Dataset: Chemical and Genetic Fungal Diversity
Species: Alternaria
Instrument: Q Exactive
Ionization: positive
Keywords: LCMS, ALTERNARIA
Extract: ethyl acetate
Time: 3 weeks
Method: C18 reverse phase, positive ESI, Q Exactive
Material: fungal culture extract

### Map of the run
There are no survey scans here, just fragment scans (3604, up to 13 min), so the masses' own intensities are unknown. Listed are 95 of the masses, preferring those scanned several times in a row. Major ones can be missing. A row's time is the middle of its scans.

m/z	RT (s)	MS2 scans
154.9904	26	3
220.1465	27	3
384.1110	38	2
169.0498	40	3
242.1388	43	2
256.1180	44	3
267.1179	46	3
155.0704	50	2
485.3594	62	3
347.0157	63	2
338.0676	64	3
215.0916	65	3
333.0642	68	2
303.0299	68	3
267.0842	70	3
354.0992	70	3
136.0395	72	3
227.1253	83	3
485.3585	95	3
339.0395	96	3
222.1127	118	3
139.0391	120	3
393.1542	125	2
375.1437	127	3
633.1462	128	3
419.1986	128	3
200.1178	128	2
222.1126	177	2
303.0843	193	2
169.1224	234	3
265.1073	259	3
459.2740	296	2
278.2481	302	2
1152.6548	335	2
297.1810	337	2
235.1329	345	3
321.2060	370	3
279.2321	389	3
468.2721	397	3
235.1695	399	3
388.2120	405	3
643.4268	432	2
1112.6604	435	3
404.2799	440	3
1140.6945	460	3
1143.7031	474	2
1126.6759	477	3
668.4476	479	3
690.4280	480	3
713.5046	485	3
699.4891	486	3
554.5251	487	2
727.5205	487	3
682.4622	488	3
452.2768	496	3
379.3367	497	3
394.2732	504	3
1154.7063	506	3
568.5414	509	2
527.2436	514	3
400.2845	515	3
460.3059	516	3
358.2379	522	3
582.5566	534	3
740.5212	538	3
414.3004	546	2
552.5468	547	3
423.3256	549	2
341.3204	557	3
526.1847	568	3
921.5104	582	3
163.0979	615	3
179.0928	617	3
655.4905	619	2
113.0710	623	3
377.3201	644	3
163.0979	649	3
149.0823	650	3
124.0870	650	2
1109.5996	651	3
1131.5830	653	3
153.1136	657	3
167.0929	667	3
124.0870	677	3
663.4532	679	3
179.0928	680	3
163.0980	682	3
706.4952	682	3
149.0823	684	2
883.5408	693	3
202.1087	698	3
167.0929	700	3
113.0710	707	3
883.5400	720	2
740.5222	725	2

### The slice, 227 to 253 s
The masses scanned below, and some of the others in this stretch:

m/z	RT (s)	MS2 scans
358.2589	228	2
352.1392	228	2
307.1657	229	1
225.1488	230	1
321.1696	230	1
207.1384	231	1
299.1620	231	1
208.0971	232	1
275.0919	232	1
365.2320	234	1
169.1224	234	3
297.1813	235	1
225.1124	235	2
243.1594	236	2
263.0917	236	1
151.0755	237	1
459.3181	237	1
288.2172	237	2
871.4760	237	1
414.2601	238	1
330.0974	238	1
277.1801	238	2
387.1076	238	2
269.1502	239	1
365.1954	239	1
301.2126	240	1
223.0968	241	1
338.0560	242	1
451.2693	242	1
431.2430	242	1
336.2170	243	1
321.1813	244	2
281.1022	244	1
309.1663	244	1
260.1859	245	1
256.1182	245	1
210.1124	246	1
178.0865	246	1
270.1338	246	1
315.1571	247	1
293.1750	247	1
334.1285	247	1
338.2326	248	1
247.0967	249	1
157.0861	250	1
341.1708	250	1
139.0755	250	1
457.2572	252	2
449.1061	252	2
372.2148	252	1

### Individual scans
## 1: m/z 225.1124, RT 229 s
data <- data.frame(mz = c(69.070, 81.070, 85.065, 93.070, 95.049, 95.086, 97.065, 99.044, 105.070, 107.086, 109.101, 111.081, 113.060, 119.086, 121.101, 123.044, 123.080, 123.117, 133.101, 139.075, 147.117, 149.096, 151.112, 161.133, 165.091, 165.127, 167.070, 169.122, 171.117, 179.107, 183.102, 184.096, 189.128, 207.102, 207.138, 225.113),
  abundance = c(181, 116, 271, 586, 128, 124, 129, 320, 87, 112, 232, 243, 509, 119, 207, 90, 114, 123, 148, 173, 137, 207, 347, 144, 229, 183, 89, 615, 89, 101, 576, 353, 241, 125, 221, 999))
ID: Tentative composition C12H17O4+. Estimated probability 0.80.
Peak formulas, by exact mass:
m/z 225.113 C12H17O4+ precursor
m/z 207.102 C12H15O3+
m/z 183.102 C10H15O3+
m/z 179.107 C11H15O2+
m/z 169.122 C10H17O2+
m/z 167.070 C9H11O3+
m/z 165.091 C10H13O2+
m/z 151.112 C10H15O+
m/z 149.096 C10H13O+
m/z 147.117 C11H15+
m/z 139.075 C8H11O2+
m/z 133.101 C10H13+
m/z 123.117 C9H15+
m/z 123.080 C8H11O+
m/z 123.044 C7H7O2+
m/z 119.086 C9H11+
m/z 113.060 C6H9O2+
m/z 111.081 C7H11O+
m/z 109.101 C8H13+
m/z 107.086 C8H11+
m/z 105.070 C8H9+
m/z 99.044 C5H7O2+
m/z 97.065 C6H9O+
m/z 95.086 C7H11+
m/z 95.049 C6H7O+
m/z 93.070 C7H9+
m/z 85.065 C5H9O+
m/z 81.070 C6H9+
m/z 69.070 C5H9+

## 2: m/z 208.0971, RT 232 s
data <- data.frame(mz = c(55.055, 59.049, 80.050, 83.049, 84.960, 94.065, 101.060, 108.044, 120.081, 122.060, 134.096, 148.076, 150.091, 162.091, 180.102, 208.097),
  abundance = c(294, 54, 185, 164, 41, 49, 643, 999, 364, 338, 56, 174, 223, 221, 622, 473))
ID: The ion is C11H14NO3+. Estimated probability 0.99.
Peak formulas, by exact mass:
m/z 208.097 C11H14NO3+ precursor
m/z 180.102 C10H14NO2+
m/z 162.091 C10H12NO+
m/z 150.091 C9H12NO+
m/z 148.076 C9H10NO+
m/z 134.096 C9H12N+
m/z 122.060 C7H8NO+
m/z 120.081 C8H10N+
m/z 108.044 C6H6NO+
m/z 101.060 C5H9O2+
m/z 94.065 C6H8N+
m/z 83.049 C5H7O+
m/z 80.050 C5H6N+
m/z 59.049 C3H7O+
m/z 55.055 C4H7+

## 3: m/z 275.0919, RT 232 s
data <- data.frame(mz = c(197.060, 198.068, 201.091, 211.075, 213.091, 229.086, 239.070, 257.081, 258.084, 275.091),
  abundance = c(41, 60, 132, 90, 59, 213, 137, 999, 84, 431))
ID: C15H15O5+; most likely C15H14O5 as [M+H]+. No structure assigned. Estimated probability 0.97. Class: Benzopyrans.
Peak formulas, by exact mass:
m/z 275.091 C15H15O5+ precursor
m/z 257.081 C15H13O4+
m/z 239.070 C15H11O3+
m/z 229.086 C14H13O3+
m/z 213.091 C14H13O2+
m/z 211.075 C14H11O2+
m/z 201.091 C13H13O2+
m/z 197.060 C13H9O2+
Candidates, with the chance of each:
Altenuene, COc1cc(O)c2c(c1)C1=CC(O)C(O)CC1(C)OC2=O as [M+H-H2O]+: 0.06
(R)Semivioxanthin, COc1cc(O)c2c(O)c3c(cc2c1)CC(C)OC3=O as [M+H]+: 0.05
COc1cc(O)c2c(c1)C1=CC(=O)CCC1(C)OC2=O as [M+H]+ (in silico): 0.03
not listed: 0.86

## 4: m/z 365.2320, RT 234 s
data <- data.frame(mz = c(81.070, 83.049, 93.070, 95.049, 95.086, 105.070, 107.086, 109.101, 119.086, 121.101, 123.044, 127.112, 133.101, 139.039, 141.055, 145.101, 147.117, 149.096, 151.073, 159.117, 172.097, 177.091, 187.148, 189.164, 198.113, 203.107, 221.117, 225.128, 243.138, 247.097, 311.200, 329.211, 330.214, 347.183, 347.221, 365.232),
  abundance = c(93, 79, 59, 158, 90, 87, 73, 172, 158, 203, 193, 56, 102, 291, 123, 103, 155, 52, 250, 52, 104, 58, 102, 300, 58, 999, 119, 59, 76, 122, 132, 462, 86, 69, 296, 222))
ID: The ion is C21H33O5+. Estimated probability 1.00.
Peak formulas, by exact mass:
m/z 365.232 C21H33O5+ precursor
m/z 347.221 C21H31O4+
m/z 329.211 C21H29O3+
m/z 311.200 C21H27O2+
m/z 221.117 C13H17O3+
m/z 203.107 C13H15O2+
m/z 189.164 C14H21+
m/z 187.148 C14H19+
m/z 177.091 C11H13O2+
m/z 159.117 C12H15+
m/z 149.096 C10H13O+
m/z 147.117 C11H15+
m/z 145.101 C11H13+
m/z 141.055 C7H9O3+
m/z 139.039 C7H7O3+
m/z 133.101 C10H13+
m/z 127.112 C8H15O+
m/z 123.044 C7H7O2+
m/z 119.086 C9H11+
m/z 109.101 C8H13+
m/z 107.086 C8H11+
m/z 105.070 C8H9+
m/z 95.086 C7H11+
m/z 95.049 C6H7O+
m/z 93.070 C7H9+
m/z 83.049 C5H7O+
m/z 81.070 C6H9+

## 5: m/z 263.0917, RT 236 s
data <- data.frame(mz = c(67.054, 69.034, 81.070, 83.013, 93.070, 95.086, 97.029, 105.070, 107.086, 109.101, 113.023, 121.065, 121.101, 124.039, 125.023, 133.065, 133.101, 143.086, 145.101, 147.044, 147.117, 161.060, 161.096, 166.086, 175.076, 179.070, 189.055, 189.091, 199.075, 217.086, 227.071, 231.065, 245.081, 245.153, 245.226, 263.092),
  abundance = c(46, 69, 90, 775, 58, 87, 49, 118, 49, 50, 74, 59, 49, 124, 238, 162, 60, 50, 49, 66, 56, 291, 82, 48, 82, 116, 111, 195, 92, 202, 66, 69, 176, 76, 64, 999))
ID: The ion is C14H15O5+. Estimated probability 0.99.
Peak formulas, by exact mass:
m/z 263.092 C14H15O5+ precursor
m/z 245.081 C14H13O4+
m/z 231.065 C13H11O4+
m/z 227.071 C14H11O3+
m/z 217.086 C13H13O3+
m/z 199.075 C13H11O2+
m/z 189.091 C12H13O2+
m/z 189.055 C11H9O3+
m/z 179.070 C10H11O3+
m/z 175.076 C11H11O2+
m/z 161.096 C11H13O+
m/z 161.060 C10H9O2+
m/z 147.117 C11H15+
m/z 147.044 C9H7O2+
m/z 145.101 C11H13+
m/z 143.086 C11H11+
m/z 133.101 C10H13+
m/z 133.065 C9H9O+
m/z 125.023 C6H5O3+
m/z 121.065 C8H9O+
m/z 113.023 C5H5O3+
m/z 107.086 C8H11+
m/z 105.070 C8H9+
m/z 97.029 C5H5O2+
m/z 95.086 C7H11+
m/z 93.070 C7H9+
m/z 83.013 C4H3O2+
m/z 81.070 C6H9+
m/z 69.034 C4H5O+
m/z 67.054 C5H7+

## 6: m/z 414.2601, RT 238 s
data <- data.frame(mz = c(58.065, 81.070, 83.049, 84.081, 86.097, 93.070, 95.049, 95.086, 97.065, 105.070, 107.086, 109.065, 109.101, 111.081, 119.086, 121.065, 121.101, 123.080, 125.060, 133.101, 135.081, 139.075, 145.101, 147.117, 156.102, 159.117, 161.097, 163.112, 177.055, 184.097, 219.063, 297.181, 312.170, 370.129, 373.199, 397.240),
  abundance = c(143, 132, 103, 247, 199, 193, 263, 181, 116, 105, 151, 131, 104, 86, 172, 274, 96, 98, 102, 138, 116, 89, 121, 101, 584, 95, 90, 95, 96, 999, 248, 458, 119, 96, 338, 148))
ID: Tentative composition C20H36N3O6+. Estimated probability 0.57.
Peak formulas, by exact mass:
m/z 312.170 C18H22N3O2+
m/z 297.181 C15H25N2O4+
m/z 219.063 C10H9N3O3+•
m/z 184.097 C9H14NO3+
m/z 177.055 C10H9O3+
m/z 163.112 C11H15O+
m/z 161.097 C11H13O+
m/z 159.117 C12H15+
m/z 156.102 C8H14NO2+
m/z 147.117 C11H15+
m/z 145.101 C11H13+
m/z 139.075 C8H11O2+
m/z 135.081 C9H11O+
m/z 133.101 C10H13+
m/z 125.060 C7H9O2+
m/z 123.080 C8H11O+
m/z 121.065 C8H9O+
m/z 119.086 C9H11+
m/z 111.081 C7H11O+
m/z 109.101 C8H13+
m/z 109.065 C7H9O+
m/z 107.086 C8H11+
m/z 105.070 C8H9+
m/z 97.065 C6H9O+
m/z 95.086 C7H11+
m/z 95.049 C6H7O+
m/z 93.070 C7H9+
m/z 86.097 C5H12N+
m/z 84.081 C5H10N+
m/z 83.049 C5H7O+
m/z 81.070 C6H9+
m/z 58.065 C3H8N+

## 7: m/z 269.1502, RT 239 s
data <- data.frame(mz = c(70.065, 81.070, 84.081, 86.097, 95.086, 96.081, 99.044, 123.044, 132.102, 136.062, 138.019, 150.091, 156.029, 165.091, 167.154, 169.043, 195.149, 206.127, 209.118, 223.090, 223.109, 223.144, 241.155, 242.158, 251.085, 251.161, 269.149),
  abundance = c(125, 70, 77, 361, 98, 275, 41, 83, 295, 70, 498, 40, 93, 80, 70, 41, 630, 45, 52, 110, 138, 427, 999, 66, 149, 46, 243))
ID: C13H21N2O4+; most likely C13H20N2O4 as [M+H]+. No structure assigned. This scan alone may not settle the call. Estimated probability 0.85.
Peak formulas, by exact mass:
m/z 269.149 C13H21N2O4+ precursor
m/z 241.155 C12H21N2O3+
m/z 223.144 C12H19N2O2+
m/z 223.109 C11H15N2O3+
m/z 209.118 C12H17O3+
m/z 195.149 C11H19N2O+
m/z 167.154 C10H19N2+
m/z 165.091 C10H13O2+
m/z 156.029 C6H6NO4+
m/z 150.091 C9H12NO+
m/z 138.019 C6H4NO3+
m/z 132.102 C6H14NO2+
m/z 123.044 C7H7O2+
m/z 99.044 C5H7O2+
m/z 96.081 C6H10N+
m/z 95.086 C7H11+
m/z 86.097 C5H12N+
m/z 84.081 C5H10N+
m/z 81.070 C6H9+
m/z 70.065 C4H8N+
Candidates for C13H20N2O4 [M+H]+, with the chance of each:
Gramipiperazine B, CCC(C)C1NC(=O)C2CCCC(C(=O)O)N2C1=O: 0.20
not listed: 0.80

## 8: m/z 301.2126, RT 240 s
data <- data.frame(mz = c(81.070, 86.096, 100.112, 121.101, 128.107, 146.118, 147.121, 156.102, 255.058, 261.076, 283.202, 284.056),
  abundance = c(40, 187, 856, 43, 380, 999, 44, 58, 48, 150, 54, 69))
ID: C15H29N2O4+; most likely C15H28N2O4 as [M+H]+. No structure assigned. Estimated probability 0.99. Class: Carboxylic acids and derivatives.
Peak formulas, by exact mass:
m/z 283.202 C15H27N2O3+
m/z 156.102 C8H14NO2+
m/z 146.118 C7H16NO2+
m/z 128.107 C7H14NO+
m/z 100.112 C6H14N+
m/z 86.096 C5H12N+
m/z 81.070 C6H9+

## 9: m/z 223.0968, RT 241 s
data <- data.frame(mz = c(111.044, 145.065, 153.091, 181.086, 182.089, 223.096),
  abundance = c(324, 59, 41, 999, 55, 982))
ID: The ion is C12H15O4+. Estimated probability 1.00.
Peak formulas, by exact mass:
m/z 223.096 C12H15O4+ precursor
m/z 181.086 C10H13O3+
m/z 153.091 C9H13O2+
m/z 145.065 C10H9O+
m/z 111.044 C6H7O2+

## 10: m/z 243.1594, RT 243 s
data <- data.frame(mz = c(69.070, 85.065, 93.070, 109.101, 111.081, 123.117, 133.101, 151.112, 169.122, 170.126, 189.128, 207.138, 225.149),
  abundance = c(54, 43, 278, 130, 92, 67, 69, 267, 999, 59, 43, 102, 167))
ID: C13H23O4+; most likely C13H22O4 as [M+H]+. No structure assigned. Estimated probability 0.97.
Peak formulas, by exact mass:
m/z 225.149 C13H21O3+
m/z 207.138 C13H19O2+
m/z 189.128 C13H17O+
m/z 169.122 C10H17O2+
m/z 151.112 C10H15O+
m/z 133.101 C10H13+
m/z 123.117 C9H15+
m/z 111.081 C7H11O+
m/z 109.101 C8H13+
m/z 93.070 C7H9+
m/z 85.065 C5H9O+
m/z 69.070 C5H9+

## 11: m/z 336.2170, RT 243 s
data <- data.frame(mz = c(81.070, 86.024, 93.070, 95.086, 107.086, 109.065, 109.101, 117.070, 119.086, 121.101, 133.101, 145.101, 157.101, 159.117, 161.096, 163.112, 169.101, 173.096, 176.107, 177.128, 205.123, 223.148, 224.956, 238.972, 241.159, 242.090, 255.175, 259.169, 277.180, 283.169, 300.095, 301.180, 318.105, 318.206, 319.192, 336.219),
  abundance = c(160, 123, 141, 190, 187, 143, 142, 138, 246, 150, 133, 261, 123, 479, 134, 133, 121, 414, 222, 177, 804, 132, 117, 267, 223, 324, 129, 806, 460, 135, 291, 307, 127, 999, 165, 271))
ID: The ion is C19H30NO4+. Estimated probability 0.99.
Peak formulas, by exact mass:
m/z 336.219 C19H30NO4+ precursor
m/z 319.192 C19H27O4+
m/z 318.206 C19H28NO3+
m/z 301.180 C19H25O3+
m/z 283.169 C19H23O2+
m/z 277.180 C17H25O3+
m/z 259.169 C17H23O2+
m/z 255.175 C18H23O+
m/z 241.159 C17H21O+
m/z 223.148 C17H19+
m/z 205.123 C13H17O2+
m/z 177.128 C12H17O+
m/z 176.107 C11H14NO+
m/z 173.096 C12H13O+
m/z 169.101 C13H13+
m/z 163.112 C11H15O+
m/z 161.096 C11H13O+
m/z 159.117 C12H15+
m/z 157.101 C12H13+
m/z 145.101 C11H13+
m/z 133.101 C10H13+
m/z 119.086 C9H11+
m/z 117.070 C9H9+
m/z 109.101 C8H13+
m/z 109.065 C7H9O+
m/z 107.086 C8H11+
m/z 95.086 C7H11+
m/z 93.070 C7H9+
m/z 86.024 C3H4NO2+
m/z 81.070 C6H9+

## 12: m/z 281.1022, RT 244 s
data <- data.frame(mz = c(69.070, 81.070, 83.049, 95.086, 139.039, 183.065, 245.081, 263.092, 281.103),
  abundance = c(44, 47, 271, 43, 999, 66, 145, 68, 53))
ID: C14H17O6+; most likely C14H16O6 as [M+H]+. No structure assigned. Estimated probability 0.97.
Peak formulas, by exact mass:
m/z 281.103 C14H17O6+ precursor
m/z 263.092 C14H15O5+
m/z 245.081 C14H13O4+
m/z 183.065 C9H11O4+
m/z 139.039 C7H7O3+
m/z 95.086 C7H11+
m/z 83.049 C5H7O+
m/z 81.070 C6H9+
m/z 69.070 C5H9+

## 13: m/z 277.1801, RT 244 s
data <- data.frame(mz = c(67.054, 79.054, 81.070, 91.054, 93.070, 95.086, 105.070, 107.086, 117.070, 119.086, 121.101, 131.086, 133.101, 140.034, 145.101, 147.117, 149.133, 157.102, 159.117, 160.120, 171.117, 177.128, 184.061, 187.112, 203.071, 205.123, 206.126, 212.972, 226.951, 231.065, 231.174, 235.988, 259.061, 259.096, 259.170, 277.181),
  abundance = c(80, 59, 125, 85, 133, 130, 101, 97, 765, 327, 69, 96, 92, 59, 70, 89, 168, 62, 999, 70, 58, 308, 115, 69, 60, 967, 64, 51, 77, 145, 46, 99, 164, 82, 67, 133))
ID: The ion is C17H25O3+. Estimated probability 0.98.
Peak formulas, by exact mass:
m/z 277.181 C17H25O3+ precursor
m/z 259.170 C17H23O2+
m/z 231.174 C16H23O+
m/z 205.123 C13H17O2+
m/z 187.112 C13H15O+
m/z 177.128 C12H17O+
m/z 171.117 C13H15+
m/z 159.117 C12H15+
m/z 157.102 C12H13+
m/z 149.133 C11H17+
m/z 147.117 C11H15+
m/z 145.101 C11H13+
m/z 133.101 C10H13+
m/z 131.086 C10H11+
m/z 119.086 C9H11+
m/z 117.070 C9H9+
m/z 107.086 C8H11+
m/z 105.070 C8H9+
m/z 95.086 C7H11+
m/z 93.070 C7H9+
m/z 91.054 C7H7+
m/z 81.070 C6H9+
m/z 79.054 C6H7+
m/z 67.054 C5H7+

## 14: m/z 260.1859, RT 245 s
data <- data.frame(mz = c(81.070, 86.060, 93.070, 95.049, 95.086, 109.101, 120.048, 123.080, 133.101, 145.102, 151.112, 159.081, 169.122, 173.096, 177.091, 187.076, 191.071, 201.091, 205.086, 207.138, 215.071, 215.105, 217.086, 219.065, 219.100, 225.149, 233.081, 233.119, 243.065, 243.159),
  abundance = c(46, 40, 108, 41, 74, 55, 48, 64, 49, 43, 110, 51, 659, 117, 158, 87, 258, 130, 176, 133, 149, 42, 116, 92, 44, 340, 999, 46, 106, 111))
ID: The ion is C13H26NO4+. This scan alone may not settle the call. Much of the strong signal is not assigned to this ion.

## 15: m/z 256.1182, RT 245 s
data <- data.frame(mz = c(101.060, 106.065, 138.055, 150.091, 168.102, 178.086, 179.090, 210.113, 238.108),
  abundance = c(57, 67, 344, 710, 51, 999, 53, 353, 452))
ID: C12H18NO5+; most likely C12H17NO5 as [M+H]+. No structure assigned. Estimated probability 0.96.
Peak formulas, by exact mass:
m/z 238.108 C12H16NO4+
m/z 210.113 C11H16NO3+
m/z 178.086 C10H12NO2+
m/z 168.102 C9H14NO2+
m/z 150.091 C9H12NO+
m/z 138.055 C7H8NO2+
m/z 106.065 C7H8N+
m/z 101.060 C5H9O2+

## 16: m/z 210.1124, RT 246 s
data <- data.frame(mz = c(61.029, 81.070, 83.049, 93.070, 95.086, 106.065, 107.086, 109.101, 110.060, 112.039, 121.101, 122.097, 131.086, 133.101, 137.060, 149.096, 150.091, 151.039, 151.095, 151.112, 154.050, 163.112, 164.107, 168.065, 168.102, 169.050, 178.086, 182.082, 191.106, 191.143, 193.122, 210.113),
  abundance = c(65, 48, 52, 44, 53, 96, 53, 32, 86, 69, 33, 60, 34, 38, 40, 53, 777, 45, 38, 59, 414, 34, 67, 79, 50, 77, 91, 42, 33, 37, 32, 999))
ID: The ion is C11H16NO3+. Estimated probability 0.99.
Peak formulas, by exact mass:
m/z 210.113 C11H16NO3+ precursor
m/z 182.082 C9H12NO3+
m/z 178.086 C10H12NO2+
m/z 168.102 C9H14NO2+
m/z 168.065 C8H10NO3+
m/z 164.107 C10H14NO+
m/z 154.050 C7H8NO3+
m/z 151.112 C10H15O+
m/z 151.039 C8H7O3+
m/z 150.091 C9H12NO+
m/z 149.096 C10H13O+
m/z 137.060 C8H9O2+
m/z 133.101 C10H13+
m/z 131.086 C10H11+
m/z 122.097 C8H12N+
m/z 112.039 C5H6NO2+
m/z 110.060 C6H8NO+
m/z 109.101 C8H13+
m/z 107.086 C8H11+
m/z 106.065 C7H8N+
m/z 95.086 C7H11+
m/z 93.070 C7H9+
m/z 83.049 C5H7O+
m/z 81.070 C6H9+
m/z 61.029 C2H5O2+

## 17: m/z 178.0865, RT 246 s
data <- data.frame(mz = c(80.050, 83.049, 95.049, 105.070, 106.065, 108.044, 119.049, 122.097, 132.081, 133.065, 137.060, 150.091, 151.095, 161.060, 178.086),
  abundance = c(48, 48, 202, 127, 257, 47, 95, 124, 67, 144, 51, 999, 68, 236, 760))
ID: The ion is C10H12NO2+. Estimated probability 1.00.
Peak formulas, by exact mass:
m/z 178.086 C10H12NO2+ precursor
m/z 161.060 C10H9O2+
m/z 150.091 C9H12NO+
m/z 137.060 C8H9O2+
m/z 133.065 C9H9O+
m/z 132.081 C9H10N+
m/z 122.097 C8H12N+
m/z 119.049 C8H7O+
m/z 108.044 C6H6NO+
m/z 106.065 C7H8N+
m/z 105.070 C8H9+
m/z 95.049 C6H7O+
m/z 83.049 C5H7O+
m/z 80.050 C5H6N+

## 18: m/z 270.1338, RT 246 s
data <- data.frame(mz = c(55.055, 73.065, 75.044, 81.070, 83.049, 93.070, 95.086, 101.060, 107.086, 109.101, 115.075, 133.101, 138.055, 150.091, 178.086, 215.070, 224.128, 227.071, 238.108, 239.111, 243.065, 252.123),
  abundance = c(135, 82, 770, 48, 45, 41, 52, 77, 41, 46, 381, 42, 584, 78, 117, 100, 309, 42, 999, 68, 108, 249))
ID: C13H20NO5+; most likely C13H19NO5 as [M+H]+. No structure assigned. Estimated probability 0.88.
Peak formulas, by exact mass:
m/z 252.123 C13H18NO4+
m/z 238.108 C12H16NO4+
m/z 224.128 C12H18NO3+
m/z 178.086 C10H12NO2+
m/z 150.091 C9H12NO+
m/z 138.055 C7H8NO2+
m/z 133.101 C10H13+
m/z 115.075 C6H11O2+
m/z 109.101 C8H13+
m/z 107.086 C8H11+
m/z 101.060 C5H9O2+
m/z 95.086 C7H11+
m/z 93.070 C7H9+
m/z 83.049 C5H7O+
m/z 81.070 C6H9+
m/z 75.044 C3H7O2+
m/z 73.065 C4H9O+
m/z 55.055 C4H7+

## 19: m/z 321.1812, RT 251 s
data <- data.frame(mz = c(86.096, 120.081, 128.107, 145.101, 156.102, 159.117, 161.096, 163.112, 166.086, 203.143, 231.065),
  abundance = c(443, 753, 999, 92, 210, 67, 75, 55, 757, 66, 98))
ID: C17H25N2O4+; most likely C17H24N2O4 as [M+H]+. No structure assigned. Estimated probability 0.98. Class: Carboxylic acids and derivatives.
Peak formulas, by exact mass:
m/z 203.143 C14H19O+
m/z 166.086 C9H12NO2+
m/z 163.112 C11H15O+
m/z 161.096 C11H13O+
m/z 159.117 C12H15+
m/z 156.102 C8H14NO2+
m/z 145.101 C11H13+
m/z 128.107 C7H14NO+
m/z 120.081 C8H10N+
m/z 86.096 C5H12N+
Candidates for C17H24N2O4 [M+H]+, with the chance of each:
CC(=O)NC(CC(C)C)C(=O)NC(Cc1ccccc1)C(=O)O: 0.20
CCC(C)C(NC(C)=O)C(=O)NC(Cc1ccccc1)C(=O)O (in silico): 0.16
not listed: 0.64

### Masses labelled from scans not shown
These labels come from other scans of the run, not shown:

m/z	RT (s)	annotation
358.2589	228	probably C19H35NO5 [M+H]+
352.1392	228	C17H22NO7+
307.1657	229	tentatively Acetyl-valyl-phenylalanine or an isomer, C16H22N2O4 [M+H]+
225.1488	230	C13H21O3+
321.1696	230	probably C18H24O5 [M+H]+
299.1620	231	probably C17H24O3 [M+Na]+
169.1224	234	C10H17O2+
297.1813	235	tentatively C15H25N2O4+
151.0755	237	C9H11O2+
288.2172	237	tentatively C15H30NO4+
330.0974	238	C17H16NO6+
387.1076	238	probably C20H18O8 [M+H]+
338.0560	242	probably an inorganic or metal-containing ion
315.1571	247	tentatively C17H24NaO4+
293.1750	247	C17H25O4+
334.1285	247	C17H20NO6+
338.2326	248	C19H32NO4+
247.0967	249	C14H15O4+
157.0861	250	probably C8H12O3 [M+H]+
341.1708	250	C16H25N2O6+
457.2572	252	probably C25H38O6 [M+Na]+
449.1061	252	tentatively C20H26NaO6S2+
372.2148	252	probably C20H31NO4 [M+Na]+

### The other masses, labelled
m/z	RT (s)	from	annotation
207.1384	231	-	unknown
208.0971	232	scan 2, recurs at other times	C11H14NO3+ (perhaps background, or a peak's tail)
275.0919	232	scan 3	probably C15H14O5 [M+H]+
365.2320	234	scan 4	C21H33O5+
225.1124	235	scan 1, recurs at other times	tentatively C12H17O4+ (perhaps background, or a peak's tail)
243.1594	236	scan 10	probably C13H22O4 [M+H]+
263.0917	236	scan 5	C14H15O5+
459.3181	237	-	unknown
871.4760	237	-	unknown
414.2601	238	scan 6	tentatively C20H36N3O6+
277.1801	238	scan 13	C17H25O3+
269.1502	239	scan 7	probably C13H20N2O4 [M+H]+
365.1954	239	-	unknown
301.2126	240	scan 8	probably C15H28N2O4 [M+H]+
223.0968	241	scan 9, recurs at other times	C12H15O4+ (perhaps background, or a peak's tail)
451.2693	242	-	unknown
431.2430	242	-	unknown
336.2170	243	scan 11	C19H30NO4+
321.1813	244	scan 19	probably C17H24N2O4 [M+H]+
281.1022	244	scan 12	probably C14H16O6 [M+H]+
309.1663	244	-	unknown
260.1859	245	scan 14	probably C13H26NO4+ (the spectrum may be mixed)
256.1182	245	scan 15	probably C12H17NO5 [M+H]+
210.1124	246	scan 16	C11H16NO3+
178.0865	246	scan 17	C10H12NO2+
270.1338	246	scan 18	probably C13H19NO5 [M+H]+
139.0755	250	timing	probably [M+H-H2O]+ of the molecule that gives 157.0861 (C8H12O3)

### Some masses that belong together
- At 250 s, 2 masses probably come from one molecule, C8H12O3: 157.0861 [M+H]+ and 139.0755 [M+H-H2O]+.